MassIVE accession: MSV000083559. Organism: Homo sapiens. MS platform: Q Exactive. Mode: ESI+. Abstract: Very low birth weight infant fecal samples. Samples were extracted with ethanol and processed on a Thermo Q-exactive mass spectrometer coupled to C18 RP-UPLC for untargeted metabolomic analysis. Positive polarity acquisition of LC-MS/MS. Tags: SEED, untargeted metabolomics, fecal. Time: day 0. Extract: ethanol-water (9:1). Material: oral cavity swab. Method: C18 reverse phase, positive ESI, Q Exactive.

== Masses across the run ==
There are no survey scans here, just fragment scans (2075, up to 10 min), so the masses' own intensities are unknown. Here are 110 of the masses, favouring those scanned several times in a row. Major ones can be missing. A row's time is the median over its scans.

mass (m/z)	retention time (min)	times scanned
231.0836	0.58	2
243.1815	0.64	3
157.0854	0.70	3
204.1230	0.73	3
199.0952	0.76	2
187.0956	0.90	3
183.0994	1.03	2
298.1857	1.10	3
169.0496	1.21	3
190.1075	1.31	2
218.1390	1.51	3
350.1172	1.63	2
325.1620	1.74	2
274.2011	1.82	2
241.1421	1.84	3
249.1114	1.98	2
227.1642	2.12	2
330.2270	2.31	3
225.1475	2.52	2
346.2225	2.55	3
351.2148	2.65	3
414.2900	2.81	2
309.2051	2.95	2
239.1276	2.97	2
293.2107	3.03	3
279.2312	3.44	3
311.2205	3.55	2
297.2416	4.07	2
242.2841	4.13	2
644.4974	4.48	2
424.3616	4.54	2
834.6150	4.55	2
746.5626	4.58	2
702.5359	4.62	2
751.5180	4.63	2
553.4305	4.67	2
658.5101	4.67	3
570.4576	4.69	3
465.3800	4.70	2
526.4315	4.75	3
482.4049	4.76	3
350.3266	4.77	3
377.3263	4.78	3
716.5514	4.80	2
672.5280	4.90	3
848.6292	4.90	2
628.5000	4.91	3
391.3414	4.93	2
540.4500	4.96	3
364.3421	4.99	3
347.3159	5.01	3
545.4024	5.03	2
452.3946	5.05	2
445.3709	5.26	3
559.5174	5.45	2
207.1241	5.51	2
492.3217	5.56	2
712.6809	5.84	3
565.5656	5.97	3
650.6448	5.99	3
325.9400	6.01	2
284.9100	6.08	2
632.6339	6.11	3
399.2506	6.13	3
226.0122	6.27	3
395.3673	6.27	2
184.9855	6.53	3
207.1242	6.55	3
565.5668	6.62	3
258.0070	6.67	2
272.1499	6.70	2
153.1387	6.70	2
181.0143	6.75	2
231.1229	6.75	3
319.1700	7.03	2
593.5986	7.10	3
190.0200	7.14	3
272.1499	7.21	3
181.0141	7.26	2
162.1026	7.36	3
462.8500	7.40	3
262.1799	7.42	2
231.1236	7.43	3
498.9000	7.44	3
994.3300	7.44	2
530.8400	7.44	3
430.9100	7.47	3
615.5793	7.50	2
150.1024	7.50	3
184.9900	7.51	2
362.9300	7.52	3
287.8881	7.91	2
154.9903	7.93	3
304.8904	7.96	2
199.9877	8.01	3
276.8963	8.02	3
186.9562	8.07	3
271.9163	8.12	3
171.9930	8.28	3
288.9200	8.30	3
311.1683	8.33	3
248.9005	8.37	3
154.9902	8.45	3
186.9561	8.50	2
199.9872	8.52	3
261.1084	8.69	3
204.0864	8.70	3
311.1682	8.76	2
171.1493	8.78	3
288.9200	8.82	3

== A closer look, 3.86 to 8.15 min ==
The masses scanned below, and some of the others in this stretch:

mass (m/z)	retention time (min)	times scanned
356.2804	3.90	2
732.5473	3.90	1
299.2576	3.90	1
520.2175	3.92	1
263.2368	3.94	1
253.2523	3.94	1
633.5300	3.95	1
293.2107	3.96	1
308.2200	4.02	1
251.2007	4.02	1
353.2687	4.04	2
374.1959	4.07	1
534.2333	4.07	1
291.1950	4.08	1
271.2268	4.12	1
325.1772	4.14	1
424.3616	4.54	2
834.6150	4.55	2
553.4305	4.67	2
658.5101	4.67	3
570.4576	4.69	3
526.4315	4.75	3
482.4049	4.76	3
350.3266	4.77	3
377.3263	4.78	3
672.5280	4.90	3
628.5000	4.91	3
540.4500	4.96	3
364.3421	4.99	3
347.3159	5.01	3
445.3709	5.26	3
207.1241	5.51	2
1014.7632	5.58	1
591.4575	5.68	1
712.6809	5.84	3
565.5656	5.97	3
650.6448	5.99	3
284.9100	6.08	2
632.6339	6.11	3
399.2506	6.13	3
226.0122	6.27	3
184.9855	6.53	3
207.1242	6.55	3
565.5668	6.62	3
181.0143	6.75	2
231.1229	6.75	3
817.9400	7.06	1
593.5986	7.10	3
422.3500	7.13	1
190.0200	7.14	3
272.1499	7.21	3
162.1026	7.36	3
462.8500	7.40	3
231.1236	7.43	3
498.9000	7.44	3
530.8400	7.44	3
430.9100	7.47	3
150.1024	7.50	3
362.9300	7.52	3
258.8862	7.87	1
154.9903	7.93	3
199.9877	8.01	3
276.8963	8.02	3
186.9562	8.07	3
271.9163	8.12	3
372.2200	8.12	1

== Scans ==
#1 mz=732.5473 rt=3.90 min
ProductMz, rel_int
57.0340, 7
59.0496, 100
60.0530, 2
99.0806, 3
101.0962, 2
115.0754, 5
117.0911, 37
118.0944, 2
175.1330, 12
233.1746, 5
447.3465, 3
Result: Best structure, with high confidence: PPG (12), CC(O)COC(C)COC(C)COC(C)COC(C)COC(C)COC(C)COC(C)COC(C)COC(C)COC(C)COC(C)CO (C36H74O13, [M+NH4]+).
Annotated peaks:
- 57.0340 = C3H5O+
- 59.0496 = C3H7O+
- 115.0754 = C6H11O2+
- 117.0911 = C6H13O2+
- 175.1330 = C9H19O3+
- 233.1746 = C12H25O4+
Structure candidates for C36H74O13 [M+NH4]+, most likely first:
- PPG (12), CC(O)COC(C)COC(C)COC(C)COC(C)COC(C)COC(C)COC(C)COC(C)COC(C)COC(C)COC(C)CO 95%
- other 5%

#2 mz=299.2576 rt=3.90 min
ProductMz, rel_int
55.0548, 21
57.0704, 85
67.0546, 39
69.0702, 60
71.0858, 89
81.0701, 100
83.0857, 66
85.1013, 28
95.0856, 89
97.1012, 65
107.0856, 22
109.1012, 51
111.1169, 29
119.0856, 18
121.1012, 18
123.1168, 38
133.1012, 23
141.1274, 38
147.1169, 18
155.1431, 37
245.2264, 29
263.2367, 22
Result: The ion is C18H35O3+. Class: Fatty Acyls.
Annotated peaks:
- 55.0548 = C4H7+
- 57.0704 = C4H9+
- 67.0546 = C5H7+
- 69.0702 = C5H9+
- 71.0858 = C5H11+
- 81.0701 = C6H9+
- 83.0857 = C6H11+
- 85.1013 = C6H13+
- 95.0856 = C7H11+
- 97.1012 = C7H13+
- 107.0856 = C8H11+
- 109.1012 = C8H13+
- 111.1169 = C8H15+
- 119.0856 = C9H11+
- 121.1012 = C9H13+
- 123.1168 = C9H15+
- 133.1012 = C10H13+
- 141.1274 = C9H17O+
- 147.1169 = C11H15+
- 155.1431 = C10H19O+
- 245.2264 = C18H29+ (loss of 3 H2O)
- 263.2367 = C18H31O+ (loss of 2 H2O)

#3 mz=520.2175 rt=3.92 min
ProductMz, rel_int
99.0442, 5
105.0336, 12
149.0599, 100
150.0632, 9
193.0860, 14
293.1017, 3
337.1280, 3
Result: C26H34NO10+; most likely C26H30O10 as [M+NH4]+. No structure assigned. Class: Benzene and substituted derivatives.
Annotated peaks:
- 99.0442 = C5H7O2+
- 105.0336 = C7H5O+
- 149.0599 = C9H9O2+
- 193.0860 = C11H13O3+
Structure candidates for C26H30O10 [M+NH4]+, most likely first:
- O=C(CCC(=O)OCCOCCOC(=O)c1ccccc1)OCCOCCOC(=O)c1ccccc1 (in silico) 23%
- other 77%

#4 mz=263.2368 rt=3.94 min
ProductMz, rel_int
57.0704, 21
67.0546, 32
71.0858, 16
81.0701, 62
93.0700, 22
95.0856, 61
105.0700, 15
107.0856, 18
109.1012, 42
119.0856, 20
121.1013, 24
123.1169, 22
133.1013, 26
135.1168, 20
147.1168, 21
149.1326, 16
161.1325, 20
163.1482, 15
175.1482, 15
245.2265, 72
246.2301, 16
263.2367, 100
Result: The ion is C18H31O+.
Annotated peaks:
- 57.0704 = C4H9+
- 67.0546 = C5H7+
- 71.0858 = C5H11+
- 81.0701 = C6H9+
- 93.0700 = C7H9+
- 95.0856 = C7H11+
- 105.0700 = C8H9+
- 107.0856 = C8H11+
- 109.1012 = C8H13+
- 119.0856 = C9H11+
- 121.1013 = C9H13+
- 123.1169 = C9H15+
- 133.1013 = C10H13+
- 135.1168 = C10H15+
- 147.1168 = C11H15+
- 149.1326 = C11H17+
- 161.1325 = C12H17+
- 163.1482 = C12H19+
- 175.1482 = C13H19+ (loss of C5H12O)
- 245.2265 = C18H29+ (loss of H2O)
- 263.2367 = precursor

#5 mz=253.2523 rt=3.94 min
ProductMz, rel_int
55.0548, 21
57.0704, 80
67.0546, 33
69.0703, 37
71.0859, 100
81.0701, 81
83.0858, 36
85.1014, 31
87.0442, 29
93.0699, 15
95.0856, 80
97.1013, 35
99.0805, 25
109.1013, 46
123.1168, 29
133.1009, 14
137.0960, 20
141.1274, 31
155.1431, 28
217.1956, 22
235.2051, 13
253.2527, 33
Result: The ion is C17H33O+.
Annotated peaks:
- 55.0548 = C4H7+
- 57.0704 = C4H9+
- 67.0546 = C5H7+
- 69.0703 = C5H9+
- 71.0859 = C5H11+
- 81.0701 = C6H9+
- 83.0858 = C6H11+
- 85.1014 = C6H13+
- 93.0699 = C7H9+
- 95.0856 = C7H11+
- 97.1013 = C7H13+
- 99.0805 = C6H11O+
- 109.1013 = C8H13+
- 123.1168 = C9H15+
- 141.1274 = C9H17O+
- 155.1431 = C10H19O+ (loss of C7H14)
- 253.2527 = precursor

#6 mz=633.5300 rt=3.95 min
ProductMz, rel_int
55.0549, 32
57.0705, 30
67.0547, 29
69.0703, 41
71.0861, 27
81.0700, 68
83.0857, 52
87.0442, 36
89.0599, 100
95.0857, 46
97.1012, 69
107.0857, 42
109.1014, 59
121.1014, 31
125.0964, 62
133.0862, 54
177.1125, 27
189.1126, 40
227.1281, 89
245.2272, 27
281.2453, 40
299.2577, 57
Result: The ion is C36H73O8+.
Annotated peaks:
- 55.0549 = C4H7+
- 57.0705 = C4H9+
- 67.0547 = C5H7+
- 69.0703 = C5H9+
- 71.0861 = C5H11+
- 81.0700 = C6H9+
- 83.0857 = C6H11+
- 87.0442 = C4H7O2+
- 95.0857 = C7H11+
- 97.1012 = C7H13+
- 107.0857 = C8H11+
- 109.1014 = C8H13+
- 121.1014 = C9H13+
- 125.0964 = C8H13O+
- 189.1126 = C9H17O4+
- 227.1281 = C12H19O4+
- 245.2272 = C18H29+
- 299.2577 = C18H35O3+

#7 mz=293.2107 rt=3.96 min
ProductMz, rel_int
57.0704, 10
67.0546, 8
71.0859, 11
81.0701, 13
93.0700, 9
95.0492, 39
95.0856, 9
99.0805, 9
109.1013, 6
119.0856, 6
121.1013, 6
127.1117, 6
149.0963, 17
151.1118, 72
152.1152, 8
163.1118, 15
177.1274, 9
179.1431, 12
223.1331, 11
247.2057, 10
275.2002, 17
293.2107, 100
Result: The ion is C18H29O3+.
Annotated peaks:
- 57.0704 = C4H9+
- 67.0546 = C5H7+
- 71.0859 = C5H11+
- 81.0701 = C6H9+
- 93.0700 = C7H9+
- 95.0492 = C6H7O+
- 95.0856 = C7H11+
- 99.0805 = C6H11O+
- 109.1013 = C8H13+
- 119.0856 = C9H11+
- 121.1013 = C9H13+
- 127.1117 = C8H15O+
- 149.0963 = C10H13O+
- 151.1118 = C10H15O+
- 163.1118 = C11H15O+
- 177.1274 = C12H17O+
- 179.1431 = C12H19O+
- 223.1331 = C13H19O3+ (loss of C5H10)
- 247.2057 = C17H27O+ (loss of CH2O2)
- 275.2002 = C18H27O2+ (loss of H2O)
- 293.2107 = precursor

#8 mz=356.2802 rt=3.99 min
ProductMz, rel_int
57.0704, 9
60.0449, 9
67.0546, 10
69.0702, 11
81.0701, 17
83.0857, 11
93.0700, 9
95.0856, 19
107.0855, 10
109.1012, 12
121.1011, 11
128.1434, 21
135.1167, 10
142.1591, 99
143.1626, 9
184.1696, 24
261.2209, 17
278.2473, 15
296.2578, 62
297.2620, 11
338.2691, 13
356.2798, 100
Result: C20H38NO4+; most likely C20H37NO4 as [M+H]+. No structure assigned.
Annotated peaks:
- 57.0704 = C4H9+
- 60.0449 = C2H6NO+
- 67.0546 = C5H7+
- 69.0702 = C5H9+
- 81.0701 = C6H9+
- 83.0857 = C6H11+
- 93.0700 = C7H9+
- 95.0856 = C7H11+
- 107.0855 = C8H11+
- 109.1012 = C8H13+
- 121.1011 = C9H13+
- 128.1434 = C8H18N+
- 135.1167 = C10H15+
- 142.1591 = C9H20N+
- 184.1696 = C11H22NO+
- 261.2209 = C18H29O+
- 278.2473 = C18H32NO+ (loss of C2H6O3)
- 296.2578 = C18H34NO2+ (loss of C2H4O2)
- 338.2691 = C20H36NO3+ (loss of H2O)
- 356.2798 = precursor

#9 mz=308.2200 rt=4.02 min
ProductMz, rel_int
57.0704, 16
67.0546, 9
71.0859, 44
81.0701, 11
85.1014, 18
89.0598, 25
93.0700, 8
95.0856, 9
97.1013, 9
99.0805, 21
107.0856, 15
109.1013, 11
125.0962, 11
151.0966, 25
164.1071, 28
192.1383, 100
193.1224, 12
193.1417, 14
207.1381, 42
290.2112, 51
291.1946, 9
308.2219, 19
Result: C18H30NO3+; most likely C18H29NO3 as [M+H]+. No structure assigned.
Annotated peaks:
- 57.0704 = C4H9+
- 67.0546 = C5H7+
- 71.0859 = C5H11+
- 81.0701 = C6H9+
- 85.1014 = C6H13+
- 93.0700 = C7H9+
- 95.0856 = C7H11+
- 97.1013 = C7H13+
- 99.0805 = C6H11O+
- 107.0856 = C8H11+
- 109.1013 = C8H13+
- 125.0962 = C8H13O+
- 164.1071 = C10H14NO+
- 192.1383 = C12H18NO+
- 193.1224 = C12H17O2+
- 207.1381 = C13H19O2+
- 290.2112 = C18H28NO2+ (loss of H2O)
- 291.1946 = C18H27O3+ (loss of NH3)
- 308.2219 = precursor

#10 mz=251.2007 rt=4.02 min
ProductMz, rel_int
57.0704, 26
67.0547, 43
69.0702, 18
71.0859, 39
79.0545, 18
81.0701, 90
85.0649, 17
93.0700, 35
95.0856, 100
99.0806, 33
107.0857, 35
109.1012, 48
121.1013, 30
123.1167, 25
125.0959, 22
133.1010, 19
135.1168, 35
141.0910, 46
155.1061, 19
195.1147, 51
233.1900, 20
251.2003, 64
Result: The ion is C16H27O2+.
Annotated peaks:
- 57.0704 = C4H9+
- 67.0547 = C5H7+
- 69.0702 = C5H9+
- 71.0859 = C5H11+
- 79.0545 = C6H7+
- 81.0701 = C6H9+
- 85.0649 = C5H9O+
- 93.0700 = C7H9+
- 95.0856 = C7H11+
- 99.0806 = C6H11O+
- 107.0857 = C8H11+
- 109.1012 = C8H13+
- 121.1013 = C9H13+
- 123.1167 = C9H15+
- 125.0959 = C8H13O+
- 133.1010 = C10H13+
- 135.1168 = C10H15+
- 141.0910 = C8H13O2+
- 155.1061 = C9H15O2+ (loss of C7H12)
- 233.1900 = C16H25O+ (loss of H2O)
- 251.2003 = precursor

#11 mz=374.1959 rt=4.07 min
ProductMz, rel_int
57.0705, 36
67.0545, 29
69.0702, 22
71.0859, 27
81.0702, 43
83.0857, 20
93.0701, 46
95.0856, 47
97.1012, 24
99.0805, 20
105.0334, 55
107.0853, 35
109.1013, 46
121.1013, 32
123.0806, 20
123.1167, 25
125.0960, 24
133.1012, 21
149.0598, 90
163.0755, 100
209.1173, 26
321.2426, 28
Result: C21H28NO5+; most likely C21H24O5 as [M+NH4]+. No structure assigned.
Annotated peaks:
- 57.0705 = C4H9+
- 67.0545 = C5H7+
- 69.0702 = C5H9+
- 71.0859 = C5H11+
- 81.0702 = C6H9+
- 83.0857 = C6H11+
- 93.0701 = C7H9+
- 95.0856 = C7H11+
- 97.1012 = C7H13+
- 99.0805 = C6H11O+
- 105.0334 = C7H5O+
- 107.0853 = C8H11+
- 109.1013 = C8H13+
- 121.1013 = C9H13+
- 123.0806 = C8H11O+
- 123.1167 = C9H15+
- 125.0960 = C8H13O+
- 133.1012 = C10H13+
- 149.0598 = C9H9O2+
- 163.0755 = C10H11O2+
- 209.1173 = C12H17O3+

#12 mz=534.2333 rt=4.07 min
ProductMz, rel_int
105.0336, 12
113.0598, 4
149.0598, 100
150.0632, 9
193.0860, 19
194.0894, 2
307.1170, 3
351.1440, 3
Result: C27H36NO10+; most likely C27H32O10 as [M+NH4]+. No structure assigned.
Annotated peaks:
- 105.0336 = C7H5O+
- 113.0598 = C6H9O2+
- 149.0598 = C9H9O2+
- 193.0860 = C11H13O3+
Structure candidates for C27H32O10 [M+NH4]+, most likely first:
- O=C(CCCC(=O)OCCOCCOC(=O)c1ccccc1)OCCOCCOC(=O)c1ccccc1 (in silico) 20%
- other 80%

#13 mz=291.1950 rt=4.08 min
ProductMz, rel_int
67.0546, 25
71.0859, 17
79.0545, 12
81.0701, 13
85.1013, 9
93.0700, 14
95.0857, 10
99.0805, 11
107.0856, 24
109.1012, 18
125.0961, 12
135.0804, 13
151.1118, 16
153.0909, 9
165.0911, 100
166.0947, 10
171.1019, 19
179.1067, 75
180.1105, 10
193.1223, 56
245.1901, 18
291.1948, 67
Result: The ion is C18H27O3+.
Annotated peaks:
- 67.0546 = C5H7+
- 71.0859 = C5H11+
- 79.0545 = C6H7+
- 81.0701 = C6H9+
- 85.1013 = C6H13+
- 93.0700 = C7H9+
- 95.0857 = C7H11+
- 99.0805 = C6H11O+
- 107.0856 = C8H11+
- 109.1012 = C8H13+
- 125.0961 = C8H13O+
- 135.0804 = C9H11O+
- 151.1118 = C10H15O+
- 153.0909 = C9H13O2+
- 165.0911 = C10H13O2+
- 171.1019 = C9H15O3+
- 179.1067 = C11H15O2+
- 193.1223 = C12H17O2+ (loss of C6H10O)
- 245.1901 = C17H25O+ (loss of CH2O2)
- 291.1948 = precursor

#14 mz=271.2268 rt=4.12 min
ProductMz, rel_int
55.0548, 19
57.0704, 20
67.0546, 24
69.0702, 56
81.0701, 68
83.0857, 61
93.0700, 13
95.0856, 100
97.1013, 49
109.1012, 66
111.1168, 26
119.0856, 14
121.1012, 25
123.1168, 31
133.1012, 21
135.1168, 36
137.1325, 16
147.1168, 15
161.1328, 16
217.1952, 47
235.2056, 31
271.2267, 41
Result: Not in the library, but it fragments like FA 18:2;O offset by -26.0157 = -C2H2. That gives C16H30O3 ([M+H]+). Probably C2H2 fewer; the site is not known. The link is tentative.
Annotated peaks:
- 55.0548 = C4H7+
- 57.0704 = C4H9+
- 67.0546 = C5H7+
- 69.0702 = C5H9+
- 81.0701 = C6H9+
- 83.0857 = C6H11+
- 93.0700 = C7H9+
- 95.0856 = C7H11+
- 97.1013 = C7H13+
- 109.1012 = C8H13+
- 111.1168 = C8H15+
- 119.0856 = C9H11+
- 121.1012 = C9H13+
- 123.1168 = C9H15+
- 133.1012 = C10H13+
- 135.1168 = C10H15+
- 137.1325 = C10H17+
- 147.1168 = C11H15+
- 217.1952 = C16H25+ (loss of 3 H2O)
- 235.2056 = C16H27O+ (loss of 2 H2O)
- 271.2267 = precursor

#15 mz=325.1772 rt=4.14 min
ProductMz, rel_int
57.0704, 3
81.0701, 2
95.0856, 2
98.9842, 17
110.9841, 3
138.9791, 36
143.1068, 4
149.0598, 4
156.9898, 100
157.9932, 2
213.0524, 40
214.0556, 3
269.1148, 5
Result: C14H30O6P+; most likely C14H29O6P as [M+H]+. No structure assigned.
Annotated peaks:
- 98.9842 = H4O4P+
- 138.9791 = C2H4O5P+
- 143.1068 = C8H15O2+
- 149.0598 = C9H9O2+
- 156.9898 = C2H6O6P+
- 213.0524 = C6H14O6P+
- 269.1148 = C10H22O6P+ (loss of C4H8)

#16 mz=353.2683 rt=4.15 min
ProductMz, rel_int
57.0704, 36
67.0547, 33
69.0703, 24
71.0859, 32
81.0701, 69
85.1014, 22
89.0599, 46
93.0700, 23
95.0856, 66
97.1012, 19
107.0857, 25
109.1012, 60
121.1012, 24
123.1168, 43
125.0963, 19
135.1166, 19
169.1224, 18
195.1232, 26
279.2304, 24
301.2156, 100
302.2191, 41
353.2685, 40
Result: C21H37O4+; most likely C21H36O4 as [M+H]+. No structure assigned.
Annotated peaks:
- 57.0704 = C4H9+
- 67.0547 = C5H7+
- 69.0703 = C5H9+
- 71.0859 = C5H11+
- 81.0701 = C6H9+
- 85.1014 = C6H13+
- 93.0700 = C7H9+
- 95.0856 = C7H11+
- 97.1012 = C7H13+
- 107.0857 = C8H11+
- 109.1012 = C8H13+
- 121.1012 = C9H13+
- 123.1168 = C9H15+
- 125.0963 = C8H13O+
- 135.1166 = C10H15+
- 169.1224 = C10H17O2+
- 279.2304 = C18H31O2+ (loss of C3H6O2)
- 301.2156 = C20H29O2+
- 353.2685 = precursor

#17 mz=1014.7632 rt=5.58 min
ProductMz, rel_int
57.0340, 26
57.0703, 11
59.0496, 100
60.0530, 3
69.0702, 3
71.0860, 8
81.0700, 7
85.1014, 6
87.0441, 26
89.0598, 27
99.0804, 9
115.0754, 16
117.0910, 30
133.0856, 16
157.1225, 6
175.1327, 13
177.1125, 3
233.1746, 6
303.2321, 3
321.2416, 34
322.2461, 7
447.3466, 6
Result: By mass alone: 157.1225 C9H17O2+, 89.0598 C4H9O2+, 87.0441 C4H7O2+, 85.1014 C6H13+, 81.0700 C6H9+, 71.0860 C5H11+, 59.0496 C3H7O+, 57.0703 C4H9+, 57.0340 C3H5O+. No formula scored well. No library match.

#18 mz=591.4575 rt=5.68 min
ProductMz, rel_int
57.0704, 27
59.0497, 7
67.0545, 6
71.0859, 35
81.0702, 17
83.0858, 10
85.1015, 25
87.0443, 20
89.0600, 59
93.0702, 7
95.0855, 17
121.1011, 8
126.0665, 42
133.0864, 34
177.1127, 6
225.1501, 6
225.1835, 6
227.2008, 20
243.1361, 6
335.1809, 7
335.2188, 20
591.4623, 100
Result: By mass alone: 133.0864 C6H13O3+, 121.1011 C9H13+, 95.0855 C7H11+, 93.0702 C7H9+, 89.0600 C4H9O2+, 87.0443 C4H7O2+, 85.1015 C6H13+, 83.0858 C6H11+, 81.0702 C6H9+, 71.0859 C5H11+, 67.0545 C5H7+, 59.0497 C3H7O+, 57.0704 C4H9+. No formula scored well. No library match.

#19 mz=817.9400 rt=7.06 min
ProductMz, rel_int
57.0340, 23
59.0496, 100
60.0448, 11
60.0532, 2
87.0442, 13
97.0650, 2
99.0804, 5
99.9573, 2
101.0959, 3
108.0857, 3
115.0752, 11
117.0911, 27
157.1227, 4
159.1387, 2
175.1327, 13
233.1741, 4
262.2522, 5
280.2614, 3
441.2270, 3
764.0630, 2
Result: By mass alone: 87.0442 C4H7O2+, 60.0448 C2H6NO+, 59.0496 C3H7O+, 57.0340 C3H5O+. No formula scored well. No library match.

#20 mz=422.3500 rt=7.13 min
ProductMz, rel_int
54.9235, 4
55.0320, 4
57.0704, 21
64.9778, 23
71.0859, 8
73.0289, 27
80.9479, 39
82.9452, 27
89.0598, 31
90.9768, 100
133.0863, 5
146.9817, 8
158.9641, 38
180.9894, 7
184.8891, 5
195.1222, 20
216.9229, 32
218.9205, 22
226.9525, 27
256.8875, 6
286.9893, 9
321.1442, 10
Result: By mass alone: 133.0863 C6H13O3+, 89.0598 C4H9O2+, 73.0289 C3H5O2+, 71.0859 C5H11+, 57.0704 C4H9+. No formula scored well. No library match.

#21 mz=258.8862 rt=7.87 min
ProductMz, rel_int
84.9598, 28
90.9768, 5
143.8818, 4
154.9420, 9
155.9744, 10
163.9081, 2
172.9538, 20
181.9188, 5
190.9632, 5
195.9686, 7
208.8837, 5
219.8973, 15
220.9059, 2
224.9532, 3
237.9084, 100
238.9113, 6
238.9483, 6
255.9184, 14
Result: Likely inorganic or metal-containing ion.

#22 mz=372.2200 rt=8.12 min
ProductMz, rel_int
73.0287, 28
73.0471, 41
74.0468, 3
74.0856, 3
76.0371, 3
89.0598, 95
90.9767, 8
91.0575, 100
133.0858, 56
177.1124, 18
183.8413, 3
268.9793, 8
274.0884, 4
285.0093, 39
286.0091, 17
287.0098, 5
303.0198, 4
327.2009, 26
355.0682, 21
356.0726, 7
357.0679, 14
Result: By mass alone: 89.0598 C4H9O2+, 73.0287 C3H5O2+. No formula scored well. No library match.

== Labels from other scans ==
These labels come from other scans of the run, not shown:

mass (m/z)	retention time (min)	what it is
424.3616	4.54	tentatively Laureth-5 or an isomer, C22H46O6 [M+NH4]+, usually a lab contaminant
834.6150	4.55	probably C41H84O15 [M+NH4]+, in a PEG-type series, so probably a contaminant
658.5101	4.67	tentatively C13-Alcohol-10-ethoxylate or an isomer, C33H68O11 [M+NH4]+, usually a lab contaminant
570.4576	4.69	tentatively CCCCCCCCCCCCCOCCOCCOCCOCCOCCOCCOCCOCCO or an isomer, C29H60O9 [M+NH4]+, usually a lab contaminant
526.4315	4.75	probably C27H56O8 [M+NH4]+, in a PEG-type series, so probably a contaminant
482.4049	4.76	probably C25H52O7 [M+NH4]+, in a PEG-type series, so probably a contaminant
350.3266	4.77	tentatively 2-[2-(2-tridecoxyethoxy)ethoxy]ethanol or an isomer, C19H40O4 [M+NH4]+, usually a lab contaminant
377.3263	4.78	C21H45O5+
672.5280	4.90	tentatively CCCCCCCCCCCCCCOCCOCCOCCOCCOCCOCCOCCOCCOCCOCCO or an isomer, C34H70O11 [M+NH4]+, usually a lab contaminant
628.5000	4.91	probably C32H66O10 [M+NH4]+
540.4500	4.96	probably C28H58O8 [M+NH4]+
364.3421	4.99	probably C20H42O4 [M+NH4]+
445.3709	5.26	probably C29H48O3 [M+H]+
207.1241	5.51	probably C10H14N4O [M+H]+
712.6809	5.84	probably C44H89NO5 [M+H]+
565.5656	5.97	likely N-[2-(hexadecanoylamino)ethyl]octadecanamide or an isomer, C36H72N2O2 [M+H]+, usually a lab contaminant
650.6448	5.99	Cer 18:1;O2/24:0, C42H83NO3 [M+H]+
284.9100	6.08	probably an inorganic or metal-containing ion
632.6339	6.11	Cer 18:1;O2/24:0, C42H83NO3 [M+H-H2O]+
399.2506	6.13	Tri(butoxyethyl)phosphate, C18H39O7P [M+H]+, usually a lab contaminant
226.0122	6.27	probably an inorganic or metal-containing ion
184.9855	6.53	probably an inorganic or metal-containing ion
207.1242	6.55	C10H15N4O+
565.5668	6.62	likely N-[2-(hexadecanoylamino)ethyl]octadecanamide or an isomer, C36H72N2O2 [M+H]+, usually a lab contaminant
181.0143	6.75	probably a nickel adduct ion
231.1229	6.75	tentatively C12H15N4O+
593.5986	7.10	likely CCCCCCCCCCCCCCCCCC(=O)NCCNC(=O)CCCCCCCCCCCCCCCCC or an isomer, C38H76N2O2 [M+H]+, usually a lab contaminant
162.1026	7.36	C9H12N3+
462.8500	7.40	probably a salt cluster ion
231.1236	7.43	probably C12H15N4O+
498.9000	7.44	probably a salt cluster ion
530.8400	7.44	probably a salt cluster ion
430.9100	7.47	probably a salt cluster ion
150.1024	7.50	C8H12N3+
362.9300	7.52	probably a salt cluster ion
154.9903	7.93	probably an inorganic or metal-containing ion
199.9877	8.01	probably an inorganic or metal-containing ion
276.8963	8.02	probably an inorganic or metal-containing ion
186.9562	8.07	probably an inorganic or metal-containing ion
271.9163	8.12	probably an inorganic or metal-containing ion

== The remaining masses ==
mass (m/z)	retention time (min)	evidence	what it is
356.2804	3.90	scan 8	probably C20H37NO4 [M+H]+
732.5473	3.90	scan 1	PPG (12), C36H74O13 [M+NH4]+, usually a lab contaminant
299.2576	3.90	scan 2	C18H35O3+
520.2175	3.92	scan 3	probably C26H30O10 [M+NH4]+
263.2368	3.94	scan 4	C18H31O+
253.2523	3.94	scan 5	C17H33O+
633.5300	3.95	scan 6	C36H73O8+
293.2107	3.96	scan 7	C18H29O3+
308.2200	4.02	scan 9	probably C18H29NO3 [M+H]+
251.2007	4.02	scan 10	C16H27O2+
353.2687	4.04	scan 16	probably C21H36O4 [M+H]+
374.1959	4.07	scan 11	probably C21H24O5 [M+NH4]+
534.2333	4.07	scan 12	probably C27H32O10 [M+NH4]+
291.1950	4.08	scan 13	C18H27O3+
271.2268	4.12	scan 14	probably C16H30O3 [M+H]+
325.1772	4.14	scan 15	probably C14H29O6P [M+H]+
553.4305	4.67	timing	probably [M+H]+ of the molecule that gives 570.4576 (tentatively CCCCCCCCCCCCCOCCOCCOCCOCCOCCOCCOCCOCCO or an isomer), usually a lab contaminant
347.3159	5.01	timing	probably [M+H]+ of the molecule that gives 364.3421 (C20H42O4)
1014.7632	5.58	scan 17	unknown
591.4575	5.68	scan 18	unknown
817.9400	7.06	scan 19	unknown
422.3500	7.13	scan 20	unknown
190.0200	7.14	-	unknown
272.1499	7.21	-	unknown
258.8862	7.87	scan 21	probably an inorganic or metal-containing ion
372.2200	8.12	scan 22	unknown

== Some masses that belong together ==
- At 4.69 min, 2 masses probably come from one molecule, tentatively CCCCCCCCCCCCCOCCOCCOCCOCCOCCOCCOCCOCCO or an isomer (C29H60O9), usually a lab contaminant: 570.4576 [M+NH4]+ and 553.4305 [M+H]+.
- At 4.99 min, 2 masses probably come from one molecule, C20H42O4: 364.3421 [M+NH4]+ and 347.3159 [M+H]+.